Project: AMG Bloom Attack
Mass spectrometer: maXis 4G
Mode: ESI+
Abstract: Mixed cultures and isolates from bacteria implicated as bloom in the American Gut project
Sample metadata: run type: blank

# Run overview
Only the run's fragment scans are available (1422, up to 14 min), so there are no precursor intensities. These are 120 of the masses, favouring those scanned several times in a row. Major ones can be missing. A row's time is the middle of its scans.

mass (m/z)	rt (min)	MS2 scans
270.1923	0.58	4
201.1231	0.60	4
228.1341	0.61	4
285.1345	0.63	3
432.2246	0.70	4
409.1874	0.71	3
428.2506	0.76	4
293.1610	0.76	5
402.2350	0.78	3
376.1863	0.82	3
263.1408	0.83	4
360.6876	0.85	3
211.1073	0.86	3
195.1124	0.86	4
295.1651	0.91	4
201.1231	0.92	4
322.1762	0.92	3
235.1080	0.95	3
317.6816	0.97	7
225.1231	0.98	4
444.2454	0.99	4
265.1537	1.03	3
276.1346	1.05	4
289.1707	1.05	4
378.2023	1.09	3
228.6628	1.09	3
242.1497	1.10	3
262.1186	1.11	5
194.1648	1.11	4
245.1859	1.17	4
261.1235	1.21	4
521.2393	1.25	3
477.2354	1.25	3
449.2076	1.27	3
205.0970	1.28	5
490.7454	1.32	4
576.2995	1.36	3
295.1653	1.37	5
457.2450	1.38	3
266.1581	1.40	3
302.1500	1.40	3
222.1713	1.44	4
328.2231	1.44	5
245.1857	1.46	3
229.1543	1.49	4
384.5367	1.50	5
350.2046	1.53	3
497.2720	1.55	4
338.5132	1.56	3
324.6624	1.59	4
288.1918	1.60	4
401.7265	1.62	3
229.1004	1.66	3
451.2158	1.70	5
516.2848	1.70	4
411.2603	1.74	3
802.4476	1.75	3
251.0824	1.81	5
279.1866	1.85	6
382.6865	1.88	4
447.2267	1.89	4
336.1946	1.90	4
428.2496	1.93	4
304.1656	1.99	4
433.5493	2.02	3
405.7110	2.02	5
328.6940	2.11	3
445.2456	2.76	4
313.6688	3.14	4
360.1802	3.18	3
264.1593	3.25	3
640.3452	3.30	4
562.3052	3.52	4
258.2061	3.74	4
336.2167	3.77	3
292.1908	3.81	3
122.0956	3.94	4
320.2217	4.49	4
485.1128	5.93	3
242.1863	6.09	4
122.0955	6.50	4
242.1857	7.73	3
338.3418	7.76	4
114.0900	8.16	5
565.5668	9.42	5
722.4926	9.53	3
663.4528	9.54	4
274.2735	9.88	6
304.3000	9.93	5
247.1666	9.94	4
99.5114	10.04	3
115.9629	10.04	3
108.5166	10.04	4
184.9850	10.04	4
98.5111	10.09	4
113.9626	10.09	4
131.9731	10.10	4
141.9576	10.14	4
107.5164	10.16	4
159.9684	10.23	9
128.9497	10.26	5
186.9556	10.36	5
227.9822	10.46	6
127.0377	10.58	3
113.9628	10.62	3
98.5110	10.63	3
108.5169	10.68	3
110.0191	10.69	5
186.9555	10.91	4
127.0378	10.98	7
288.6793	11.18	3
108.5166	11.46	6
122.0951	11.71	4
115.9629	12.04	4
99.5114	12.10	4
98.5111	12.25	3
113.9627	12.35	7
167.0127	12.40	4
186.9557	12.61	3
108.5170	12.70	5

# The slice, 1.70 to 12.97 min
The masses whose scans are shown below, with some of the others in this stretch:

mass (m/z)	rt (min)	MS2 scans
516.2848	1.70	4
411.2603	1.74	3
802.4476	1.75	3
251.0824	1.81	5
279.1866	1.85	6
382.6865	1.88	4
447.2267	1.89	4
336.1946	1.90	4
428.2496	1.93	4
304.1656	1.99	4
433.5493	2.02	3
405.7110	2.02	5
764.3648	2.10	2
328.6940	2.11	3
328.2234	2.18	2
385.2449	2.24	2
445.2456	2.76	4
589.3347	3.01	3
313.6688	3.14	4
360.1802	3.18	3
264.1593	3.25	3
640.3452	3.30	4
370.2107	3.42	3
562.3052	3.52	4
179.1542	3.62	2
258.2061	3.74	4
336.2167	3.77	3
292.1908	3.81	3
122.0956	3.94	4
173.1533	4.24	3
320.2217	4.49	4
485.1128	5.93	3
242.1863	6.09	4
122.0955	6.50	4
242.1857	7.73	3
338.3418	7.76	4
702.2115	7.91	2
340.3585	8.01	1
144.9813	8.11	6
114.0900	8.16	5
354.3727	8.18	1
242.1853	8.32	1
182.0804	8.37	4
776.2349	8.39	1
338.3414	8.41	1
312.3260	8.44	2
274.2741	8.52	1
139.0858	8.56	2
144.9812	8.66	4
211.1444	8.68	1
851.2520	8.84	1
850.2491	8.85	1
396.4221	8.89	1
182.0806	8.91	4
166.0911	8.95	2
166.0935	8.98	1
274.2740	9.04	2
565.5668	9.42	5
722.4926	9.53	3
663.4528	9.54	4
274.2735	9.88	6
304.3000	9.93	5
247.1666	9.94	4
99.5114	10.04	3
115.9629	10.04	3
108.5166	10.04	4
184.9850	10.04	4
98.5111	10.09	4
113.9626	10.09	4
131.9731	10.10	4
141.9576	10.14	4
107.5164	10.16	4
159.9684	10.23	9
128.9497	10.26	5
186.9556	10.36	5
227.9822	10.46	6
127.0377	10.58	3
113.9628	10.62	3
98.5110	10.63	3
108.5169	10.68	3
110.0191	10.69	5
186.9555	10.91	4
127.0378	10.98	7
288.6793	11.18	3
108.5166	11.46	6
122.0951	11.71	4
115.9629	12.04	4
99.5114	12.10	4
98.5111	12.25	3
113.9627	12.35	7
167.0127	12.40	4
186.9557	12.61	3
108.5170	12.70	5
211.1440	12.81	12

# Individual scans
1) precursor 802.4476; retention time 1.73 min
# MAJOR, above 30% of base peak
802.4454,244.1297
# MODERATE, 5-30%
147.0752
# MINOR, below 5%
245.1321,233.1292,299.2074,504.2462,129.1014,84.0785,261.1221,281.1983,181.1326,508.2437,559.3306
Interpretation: C38H60N9O10+; most likely C38H59N9O10 as [M+H]+. No structure assigned. Likely class: Carboxylic acids and derivatives.
Assigned peaks:
  802.4454: C38H60N9O10+ (precursor)
  508.2437: C17H34N9O9+
  504.2462: C29H34N3O5+
  261.1221: C14H17N2O3+
  244.1297: C11H14N7+
  181.1326: C10H17N2O+
  147.0752: C5H11N2O3+
  129.1014: C6H13N2O+
Structure candidates for C38H59N9O10 [M+H]+, most likely first:
  CC(NC(=O)C(N)CCCCN)C(=O)NC(C(=O)N1CCCC1C(=O)NC(Cc1ccc(O)cc1)C(=O)N1CCCC1C(=O)NC(CCC(N)=O)C(=O)O)C(C)C 52%
  CC(N)C(=O)NC(CCCCN)C(=O)NC(C(=O)N1CCCC1C(=O)NC(Cc1ccc(O)cc1)C(=O)N1CCCC1C(=O)NC(CCC(N)=O)C(=O)O)C(C)C (in silico) 4%
  none of these 44%

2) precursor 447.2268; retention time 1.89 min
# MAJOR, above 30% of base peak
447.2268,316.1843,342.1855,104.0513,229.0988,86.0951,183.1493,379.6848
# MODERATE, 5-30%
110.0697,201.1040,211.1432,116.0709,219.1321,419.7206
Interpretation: C19H35N4O6S+; most likely C19H34N4O6S as [M+H]+. No structure assigned.
Assigned peaks:
  447.2268: C19H35N4O6S+ (precursor)
  316.1843: C14H26N3O5+
  229.0988: C10H17N2O2S+
  219.1321: C9H19N2O4+
  211.1432: C11H19N2O2+
  201.1040: C9H17N2OS+
  116.0709: C5H10NO2+
  110.0697: C5H8N3+
  86.0951: C5H12N+
Structure candidates for C19H34N4O6S [M+H]+, most likely first:
  CSCCC(N)C(=O)N1CCCC1C(=O)NC(CC(C)C)C(=O)NC(CO)C(=O)O (in silico) 8%
  CCC(C)C(NC(=O)C1CCCN1C(=O)C(N)CCSC)C(=O)NC(CO)C(=O)O (in silico) 7%
  none of these 85%

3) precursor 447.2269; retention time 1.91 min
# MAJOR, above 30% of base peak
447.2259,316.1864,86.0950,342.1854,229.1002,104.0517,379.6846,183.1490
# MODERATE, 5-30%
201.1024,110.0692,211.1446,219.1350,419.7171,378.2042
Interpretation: C19H35N4O6S+; most likely C19H34N4O6S as [M+H]+. No structure assigned.
Assigned peaks:
  447.2259: C19H35N4O6S+ (precursor)
  378.2042: C16H32N3O5S+ (loss of C3H3NO)
  219.1350: C12H17N3O+•
  183.1490: C10H19N2O+
  104.0517: C4H10NS+
  86.0950: C5H12N+
Structure candidates for C19H34N4O6S [M+H]+, most likely first:
  CSCCC(N)C(=O)N1CCCC1C(=O)NC(CC(C)C)C(=O)NC(CO)C(=O)O (in silico) 8%
  CCC(C)C(NC(=O)C1CCCN1C(=O)C(N)CCSC)C(=O)NC(CO)C(=O)O (in silico) 7%
  none of these 85%

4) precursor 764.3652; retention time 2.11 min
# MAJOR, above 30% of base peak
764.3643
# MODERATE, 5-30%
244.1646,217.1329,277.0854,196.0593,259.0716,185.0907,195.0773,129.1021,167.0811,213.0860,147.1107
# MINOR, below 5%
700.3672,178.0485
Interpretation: C35H54N7O10S+; most likely C35H53N7O10S as [M+H]+. No structure assigned. Likely class: Polypeptides.
Assigned peaks:
  764.3643: C35H54N7O10S+ (precursor)
  244.1646: C11H22N3O3+
  217.1329: C13H17N2O+
  213.0860: C9H13N2O4+
  185.0907: C8H13N2O3+
  178.0485: C9H8NO3+
  167.0811: C8H11N2O2+
  129.1021: C6H13N2O+
Structure candidates for C35H53N7O10S [M+H]+, most likely first:
  CS(=O)CCC(NC(=O)C(N)CCC(=O)O)C(=O)N1CCCC1C(=O)NC(Cc1ccccc1)C(=O)N1CCCC1C(=O)NC(CCCCN)C(=O)O (in silico) 23%
  none of these 77%

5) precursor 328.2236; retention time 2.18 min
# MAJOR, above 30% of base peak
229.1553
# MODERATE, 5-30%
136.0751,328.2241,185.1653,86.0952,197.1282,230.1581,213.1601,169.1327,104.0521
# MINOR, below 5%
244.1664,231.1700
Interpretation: C16H30N3O4+; most likely C16H29N3O4 as [M+H]+. No structure assigned. Likely class: Carboxylic acids and derivatives.
Assigned peaks:
  328.2241: C16H30N3O4+ (precursor)
  231.1700: C11H23N2O3+ (loss of C5H7NO)
  229.1553: C14H19N3+•
  197.1282: C10H17N2O2+
  169.1327: C9H17N2O+
  136.0751: C8H10NO+
  86.0952: C5H12N+
Structure candidates for C16H29N3O4 [M+H]+, most likely first:
  Diprotin B, CC(C)CC(NC(=O)C1CCCN1C(=O)C(N)C(C)C)C(=O)O 44%
  CCC(C)C(NC(=O)C1CCCN1C(=O)C(N)C(C)C)C(=O)O 30%
  none of these 26%

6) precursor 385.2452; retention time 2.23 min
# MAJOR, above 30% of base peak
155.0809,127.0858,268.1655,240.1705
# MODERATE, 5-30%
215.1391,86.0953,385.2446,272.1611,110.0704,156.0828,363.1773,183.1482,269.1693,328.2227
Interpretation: C18H33N4O5+; most likely C18H32N4O5 as [M+H]+. No structure assigned. Likely class: Polypeptides.
Assigned peaks:
  385.2446: C18H33N4O5+ (precursor)
  268.1655: C15H24O4+•
  183.1482: C10H19N2O+
  155.0809: C7H11N2O2+
  127.0858: C6H11N2O+
  110.0704: C5H8N3+
  86.0953: C5H12N+

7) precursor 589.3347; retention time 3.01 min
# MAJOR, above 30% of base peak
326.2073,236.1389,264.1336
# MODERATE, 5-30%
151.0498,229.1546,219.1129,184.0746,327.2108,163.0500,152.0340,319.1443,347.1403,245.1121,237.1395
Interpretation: C29H45N6O7+; most likely C29H44N6O7 as [M+H]+. No structure assigned.
Assigned peaks:
  264.1336: C13H18N3O3+
  245.1121: C10H17N2O5+
  236.1389: C12H18N3O2+
  184.0746: C12H10NO+
  163.0500: C8H7N2O2+
  152.0340: C7H6NO3+
  151.0498: C7H7N2O2+

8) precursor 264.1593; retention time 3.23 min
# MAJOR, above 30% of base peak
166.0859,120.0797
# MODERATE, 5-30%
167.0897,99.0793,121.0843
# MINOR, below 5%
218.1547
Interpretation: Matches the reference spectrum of Phe-C6:0. Formula C15H21NO3, ion [M+H]+, structure C(c1ccccc1)C(NC(=O)CCCCC)C(=O)O.
Assigned peaks:
  166.0859: C9H12NO2+ (*NC(Cc1ccccc1)C(=O)O)
  120.0797: C8H10N+ phenylalanine immonium
  99.0793: C6H11O+ (*C(=O)CCCCC)

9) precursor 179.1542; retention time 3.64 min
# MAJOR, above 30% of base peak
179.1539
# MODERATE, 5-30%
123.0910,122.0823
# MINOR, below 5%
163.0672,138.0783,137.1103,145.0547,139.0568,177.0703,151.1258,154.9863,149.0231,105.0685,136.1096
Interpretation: C11H19N2+; most likely C11H18N2 as [M+H]+. No structure assigned.
Assigned peaks:
  179.1539: C11H19N2+ (precursor)
  123.0910: C7H11N2+ (loss of C4H8)
  122.0823: C7H10N2+•
  105.0685: C8H9+ (loss of C3H10N2)
Structure candidates for C11H18N2 [M+H]+, most likely first:
  Cc1cnc(C)c(CCC(C)C)n1 38%
  3,5-dimethyl-2-(3-methylbutyl)pyrazine, Cc1cnc(CCC(C)C)c(C)n1 11%
  2,5-Dimethyl-3-(2-methylbutyl)pyrazine, CCC(C)Cc1nc(C)cnc1C 5%
  none of these 46%

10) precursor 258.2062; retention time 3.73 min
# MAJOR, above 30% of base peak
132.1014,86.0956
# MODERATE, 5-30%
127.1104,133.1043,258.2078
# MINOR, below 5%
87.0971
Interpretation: C14H28NO3+; most likely C14H27NO3 as [M+H]+. No structure assigned. Likely class: Carboxylic acids and derivatives.
Assigned peaks:
  258.2078: C14H28NO3+ (precursor)
  132.1014: C6H14NO2+
  127.1104: C8H15O+
  86.0956: C5H12N+
Structure candidates for C14H27NO3 [M+H]+, most likely first:
  Leu-C8:0, CCCCCCCC(=O)NC(CC(C)C)C(=O)O 14%
  3-methyl-2-(octanoylamino)pentanoic acid, CCCCCCCC(=O)NC(C(=O)O)C(C)CC (in silico) 6%
  none of these 80%

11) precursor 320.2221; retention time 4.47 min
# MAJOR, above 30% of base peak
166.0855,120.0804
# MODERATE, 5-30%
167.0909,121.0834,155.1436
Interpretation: Level 2: Phe-C10:0 | C19H29NO3 | [M+H]+ | CCCCCCCCCC(=O)NC(Cc1ccccc1)C(=O)O.
Assigned peaks:
  166.0855: C9H12NO2+ (*NC(Cc1ccccc1)C(=O)O)
  120.0804: C8H10N+ phenylalanine immonium

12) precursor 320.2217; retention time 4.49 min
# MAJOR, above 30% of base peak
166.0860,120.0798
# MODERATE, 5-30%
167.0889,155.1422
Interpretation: Level 2: Phe-C10:0 | C19H29NO3 | [M+H]+ | c1cccc(CC(NC(=O)CCCCCCCCC)C(=O)O)c1.
Assigned peaks:
  166.0860: C9H12NO2+ (*NC(Cc1ccccc1)C(=O)O)
  155.1422: C10H19O+ (*C(=O)CCCCCCCCC)
  120.0798: C8H10N+ phenylalanine immonium

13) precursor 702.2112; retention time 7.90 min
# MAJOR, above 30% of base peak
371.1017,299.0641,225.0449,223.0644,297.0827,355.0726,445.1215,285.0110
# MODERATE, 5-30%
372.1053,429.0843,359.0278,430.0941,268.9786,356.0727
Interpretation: Likely siloxane background ion.

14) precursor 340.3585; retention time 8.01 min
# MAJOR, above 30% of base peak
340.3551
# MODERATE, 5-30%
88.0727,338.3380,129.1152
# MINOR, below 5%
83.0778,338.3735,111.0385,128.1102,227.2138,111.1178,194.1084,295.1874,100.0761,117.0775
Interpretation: Ion formula probably C22H46NO+. A better scan would help confirm this.

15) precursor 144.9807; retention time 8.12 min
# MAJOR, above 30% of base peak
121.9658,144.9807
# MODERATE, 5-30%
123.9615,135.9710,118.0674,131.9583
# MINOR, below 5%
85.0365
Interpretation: Likely inorganic or metal-containing ion.

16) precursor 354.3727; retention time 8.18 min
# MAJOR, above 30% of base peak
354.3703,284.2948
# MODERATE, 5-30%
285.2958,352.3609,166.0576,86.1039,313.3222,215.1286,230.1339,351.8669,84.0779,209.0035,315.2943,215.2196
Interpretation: Ion formula probably C23H48NO+.

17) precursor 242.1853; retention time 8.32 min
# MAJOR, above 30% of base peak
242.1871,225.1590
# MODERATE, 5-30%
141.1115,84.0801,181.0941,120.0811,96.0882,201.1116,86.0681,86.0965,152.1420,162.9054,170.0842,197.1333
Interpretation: Losses from the precursor: NH3 to 225.1590. Fragments with one fitting formula: 152.1420 C10H18N+, 86.0965 C5H12N+, 84.0801 C5H10N+. Formula: undetermined. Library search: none.

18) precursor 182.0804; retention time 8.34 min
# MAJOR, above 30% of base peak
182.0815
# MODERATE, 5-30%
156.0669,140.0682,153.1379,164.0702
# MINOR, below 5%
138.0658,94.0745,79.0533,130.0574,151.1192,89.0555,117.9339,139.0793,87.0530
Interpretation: Ion formula probably C9H12NO3+. A better scan would help confirm this.

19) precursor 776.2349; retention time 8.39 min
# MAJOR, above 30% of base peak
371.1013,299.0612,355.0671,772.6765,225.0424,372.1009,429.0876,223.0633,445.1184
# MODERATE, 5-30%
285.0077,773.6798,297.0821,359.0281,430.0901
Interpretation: Likely siloxane background ion. A better scan would help confirm this.

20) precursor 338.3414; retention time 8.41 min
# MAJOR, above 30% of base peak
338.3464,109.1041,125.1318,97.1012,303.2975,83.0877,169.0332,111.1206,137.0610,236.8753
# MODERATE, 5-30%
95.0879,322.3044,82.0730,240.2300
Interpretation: Fragments with one fitting formula: 125.1318 C9H17+, 97.1012 C7H13+. Formula: undetermined. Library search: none.

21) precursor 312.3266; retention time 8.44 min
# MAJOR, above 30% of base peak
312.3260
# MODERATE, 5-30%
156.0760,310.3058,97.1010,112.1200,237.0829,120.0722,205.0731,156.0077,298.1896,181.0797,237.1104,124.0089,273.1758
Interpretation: Ion formula probably C20H42NO+. A better scan would help confirm this.

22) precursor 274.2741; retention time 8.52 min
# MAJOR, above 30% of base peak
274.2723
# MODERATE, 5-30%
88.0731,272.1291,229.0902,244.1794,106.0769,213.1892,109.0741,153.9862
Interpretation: Ion formula probably C16H36NO2+.

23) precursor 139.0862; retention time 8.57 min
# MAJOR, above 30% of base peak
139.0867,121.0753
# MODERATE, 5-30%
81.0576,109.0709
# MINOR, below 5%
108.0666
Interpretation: C7H11N2O+; most likely C7H10N2O as [M+H]+. No structure assigned.
Assigned peaks:
  139.0867: C7H11N2O+ (precursor)
  121.0753: C7H9N2+ (loss of H2O)
Structure candidates for C7H10N2O [M+H]+, most likely first:
  2-(2-methylidene-1H-pyrazin-3-yl)ethanol, C=C1NC=CN=C1CCO 26%
  [1-(1H-imidazol-2-yl)cyclopropyl]methanol, OCC1(c2ncc[nH]2)CC1 8%
  (5,6-dimethylpyrazin-2-yl)methanol, Cc1ncc(CO)nc1C 5%
  none of these 61%

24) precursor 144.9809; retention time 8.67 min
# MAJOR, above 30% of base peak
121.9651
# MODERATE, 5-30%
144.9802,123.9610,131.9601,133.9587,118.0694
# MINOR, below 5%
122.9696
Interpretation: Likely inorganic or metal-containing ion.

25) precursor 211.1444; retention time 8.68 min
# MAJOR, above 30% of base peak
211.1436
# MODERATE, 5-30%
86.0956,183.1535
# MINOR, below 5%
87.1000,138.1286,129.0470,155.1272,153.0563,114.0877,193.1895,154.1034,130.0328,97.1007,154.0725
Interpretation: Composition C11H19N2O2+; not identified further.

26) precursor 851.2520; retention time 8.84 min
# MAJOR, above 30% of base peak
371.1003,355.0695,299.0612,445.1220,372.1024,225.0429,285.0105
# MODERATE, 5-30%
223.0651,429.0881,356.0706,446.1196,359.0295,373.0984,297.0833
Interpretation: Likely siloxane background ion.

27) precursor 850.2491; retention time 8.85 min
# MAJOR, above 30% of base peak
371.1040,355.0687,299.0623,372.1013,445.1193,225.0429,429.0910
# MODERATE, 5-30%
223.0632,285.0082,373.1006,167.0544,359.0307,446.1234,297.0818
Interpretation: Likely siloxane background ion.

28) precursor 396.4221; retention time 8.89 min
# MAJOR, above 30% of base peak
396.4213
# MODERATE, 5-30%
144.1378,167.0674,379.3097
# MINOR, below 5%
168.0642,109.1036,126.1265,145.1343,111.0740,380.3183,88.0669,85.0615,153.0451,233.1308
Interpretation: Fragments with one fitting formula: 144.1378 C8H18NO+, 126.1265 C8H16N+. Formula: undetermined. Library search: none.

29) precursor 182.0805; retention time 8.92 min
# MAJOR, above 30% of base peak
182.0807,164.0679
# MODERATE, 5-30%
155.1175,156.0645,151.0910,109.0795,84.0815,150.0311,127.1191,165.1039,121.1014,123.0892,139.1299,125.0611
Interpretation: Ion formula probably C9H12NO3+. A better scan would help confirm this.

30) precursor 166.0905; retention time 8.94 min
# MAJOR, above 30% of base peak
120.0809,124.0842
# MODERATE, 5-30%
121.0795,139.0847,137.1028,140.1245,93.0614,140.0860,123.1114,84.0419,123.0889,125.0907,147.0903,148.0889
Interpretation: Formula: undetermined. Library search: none.

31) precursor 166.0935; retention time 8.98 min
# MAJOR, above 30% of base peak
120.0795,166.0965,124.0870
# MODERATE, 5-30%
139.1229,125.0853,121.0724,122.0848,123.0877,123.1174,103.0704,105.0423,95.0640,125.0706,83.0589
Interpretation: Losses from the precursor: HNCO to 123.0877, CH3NO to 121.0724. Formula: undetermined. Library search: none.

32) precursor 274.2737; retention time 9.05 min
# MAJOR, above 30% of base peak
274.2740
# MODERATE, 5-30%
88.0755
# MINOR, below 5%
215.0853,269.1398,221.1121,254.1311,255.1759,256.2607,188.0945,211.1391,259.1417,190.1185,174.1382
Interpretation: Composition C16H36NO2+; not identified further.

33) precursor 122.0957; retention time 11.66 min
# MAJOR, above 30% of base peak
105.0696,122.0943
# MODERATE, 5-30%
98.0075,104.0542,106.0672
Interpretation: Composition C8H12N+; not identified further. Likely class: Benzene and substituted derivatives.
Assigned peaks:
  122.0943: C8H12N+ (precursor)
  105.0696: C8H9+ (loss of NH3)

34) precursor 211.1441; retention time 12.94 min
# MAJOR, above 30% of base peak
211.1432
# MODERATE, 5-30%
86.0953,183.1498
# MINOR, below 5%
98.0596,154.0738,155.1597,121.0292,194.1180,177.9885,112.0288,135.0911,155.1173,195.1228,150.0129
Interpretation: Composition C11H19N2O2+; not identified further. Likely class: Carboxylic acids and derivatives.
Assigned peaks:
  211.1432: C11H19N2O2+ (precursor)
  155.1173: C8H15N2O+ (loss of C3H4O)
  154.0738: C7H10N2O2+•
  135.0911: C8H11N2+ (loss of C3H8O2)
  98.0596: C5H8NO+
  86.0953: C5H12N+
Structure candidates for C11H18N2O2 [M+H]+, most likely first:
  Cyclo(proline-leucine), CC(C)CC1NC(=O)C2CCCN2C1=O 11%
  CCCCC1NC(=O)C2CCCN2C1=O 5%
  none of these 84%

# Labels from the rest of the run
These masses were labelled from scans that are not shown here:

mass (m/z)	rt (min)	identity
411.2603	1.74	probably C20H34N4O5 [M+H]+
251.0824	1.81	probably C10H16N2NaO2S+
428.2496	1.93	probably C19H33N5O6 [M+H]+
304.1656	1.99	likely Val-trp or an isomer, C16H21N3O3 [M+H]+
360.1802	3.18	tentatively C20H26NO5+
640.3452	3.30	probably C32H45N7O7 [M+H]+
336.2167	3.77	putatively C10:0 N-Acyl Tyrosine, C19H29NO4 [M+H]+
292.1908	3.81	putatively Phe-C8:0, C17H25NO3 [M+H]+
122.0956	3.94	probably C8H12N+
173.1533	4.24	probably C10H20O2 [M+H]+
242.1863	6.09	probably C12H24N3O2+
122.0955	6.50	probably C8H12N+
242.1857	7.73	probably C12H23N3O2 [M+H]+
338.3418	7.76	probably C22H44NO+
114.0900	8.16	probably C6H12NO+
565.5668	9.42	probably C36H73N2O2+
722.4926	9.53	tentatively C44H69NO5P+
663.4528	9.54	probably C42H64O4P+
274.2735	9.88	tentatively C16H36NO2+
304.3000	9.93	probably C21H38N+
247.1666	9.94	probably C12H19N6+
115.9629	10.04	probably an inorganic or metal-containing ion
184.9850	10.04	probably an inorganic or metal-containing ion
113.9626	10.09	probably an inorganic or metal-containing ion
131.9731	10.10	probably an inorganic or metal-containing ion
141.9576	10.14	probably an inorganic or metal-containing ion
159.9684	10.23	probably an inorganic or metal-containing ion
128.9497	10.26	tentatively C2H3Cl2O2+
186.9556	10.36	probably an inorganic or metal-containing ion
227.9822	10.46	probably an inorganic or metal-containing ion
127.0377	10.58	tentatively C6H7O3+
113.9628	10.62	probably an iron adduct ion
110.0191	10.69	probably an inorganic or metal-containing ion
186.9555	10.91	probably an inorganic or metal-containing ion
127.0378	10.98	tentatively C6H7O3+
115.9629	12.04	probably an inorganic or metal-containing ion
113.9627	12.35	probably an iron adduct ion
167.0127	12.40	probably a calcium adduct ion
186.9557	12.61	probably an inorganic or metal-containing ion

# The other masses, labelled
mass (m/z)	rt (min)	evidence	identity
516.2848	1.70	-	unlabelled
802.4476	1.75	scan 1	probably C38H59N9O10 [M+H]+
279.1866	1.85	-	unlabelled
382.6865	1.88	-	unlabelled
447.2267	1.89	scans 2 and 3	probably C19H34N4O6S [M+H]+
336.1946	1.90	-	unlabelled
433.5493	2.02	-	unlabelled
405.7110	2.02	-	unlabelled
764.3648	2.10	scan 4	probably C35H53N7O10S [M+H]+
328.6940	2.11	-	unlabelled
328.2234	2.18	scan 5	probably C16H29N3O4 [M+H]+
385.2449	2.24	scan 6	probably C18H32N4O5 [M+H]+
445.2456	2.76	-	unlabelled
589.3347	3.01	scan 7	probably C29H44N6O7 [M+H]+
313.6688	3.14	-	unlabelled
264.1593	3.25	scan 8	putatively Phe-C6:0, C15H21NO3 [M+H]+
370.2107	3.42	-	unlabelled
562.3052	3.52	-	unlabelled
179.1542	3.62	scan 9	probably C11H18N2 [M+H]+
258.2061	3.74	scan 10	probably C14H27NO3 [M+H]+
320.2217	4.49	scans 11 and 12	putatively Phe-C10:0, C19H29NO3 [M+H]+
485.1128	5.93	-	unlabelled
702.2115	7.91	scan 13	probably a siloxane background ion
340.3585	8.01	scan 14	tentatively C22H46NO+
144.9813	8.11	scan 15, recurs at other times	probably an inorganic or metal-containing ion (perhaps background, or a peak's tail)
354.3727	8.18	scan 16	tentatively C23H48NO+
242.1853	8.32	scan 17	unlabelled
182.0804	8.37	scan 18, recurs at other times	tentatively C9H12NO3+ (perhaps background, or a peak's tail)
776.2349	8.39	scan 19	probably a siloxane background ion
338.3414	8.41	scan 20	unlabelled
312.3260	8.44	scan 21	tentatively C20H42NO+
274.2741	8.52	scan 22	tentatively C16H36NO2+
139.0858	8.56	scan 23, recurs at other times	probably C7H10N2O [M+H]+ (perhaps background, or a peak's tail)
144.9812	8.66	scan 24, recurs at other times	probably an inorganic or metal-containing ion (perhaps background, or a peak's tail)
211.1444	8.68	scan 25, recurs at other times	probably C11H19N2O2+ (perhaps background, or a peak's tail)
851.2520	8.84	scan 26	probably a siloxane background ion
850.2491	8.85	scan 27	probably a siloxane background ion
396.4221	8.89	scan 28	unlabelled
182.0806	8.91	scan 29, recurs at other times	tentatively C9H12NO3+ (perhaps background, or a peak's tail)
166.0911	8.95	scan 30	unlabelled
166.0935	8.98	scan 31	unlabelled
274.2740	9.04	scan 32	probably C16H36NO2+
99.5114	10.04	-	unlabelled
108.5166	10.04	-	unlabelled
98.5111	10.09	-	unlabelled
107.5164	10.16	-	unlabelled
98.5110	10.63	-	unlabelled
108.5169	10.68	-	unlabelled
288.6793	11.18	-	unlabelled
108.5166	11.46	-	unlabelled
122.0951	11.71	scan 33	C8H12N+
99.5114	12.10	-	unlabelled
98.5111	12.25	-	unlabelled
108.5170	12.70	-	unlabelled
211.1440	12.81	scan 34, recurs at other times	C11H19N2O2+ (perhaps background, or a peak's tail)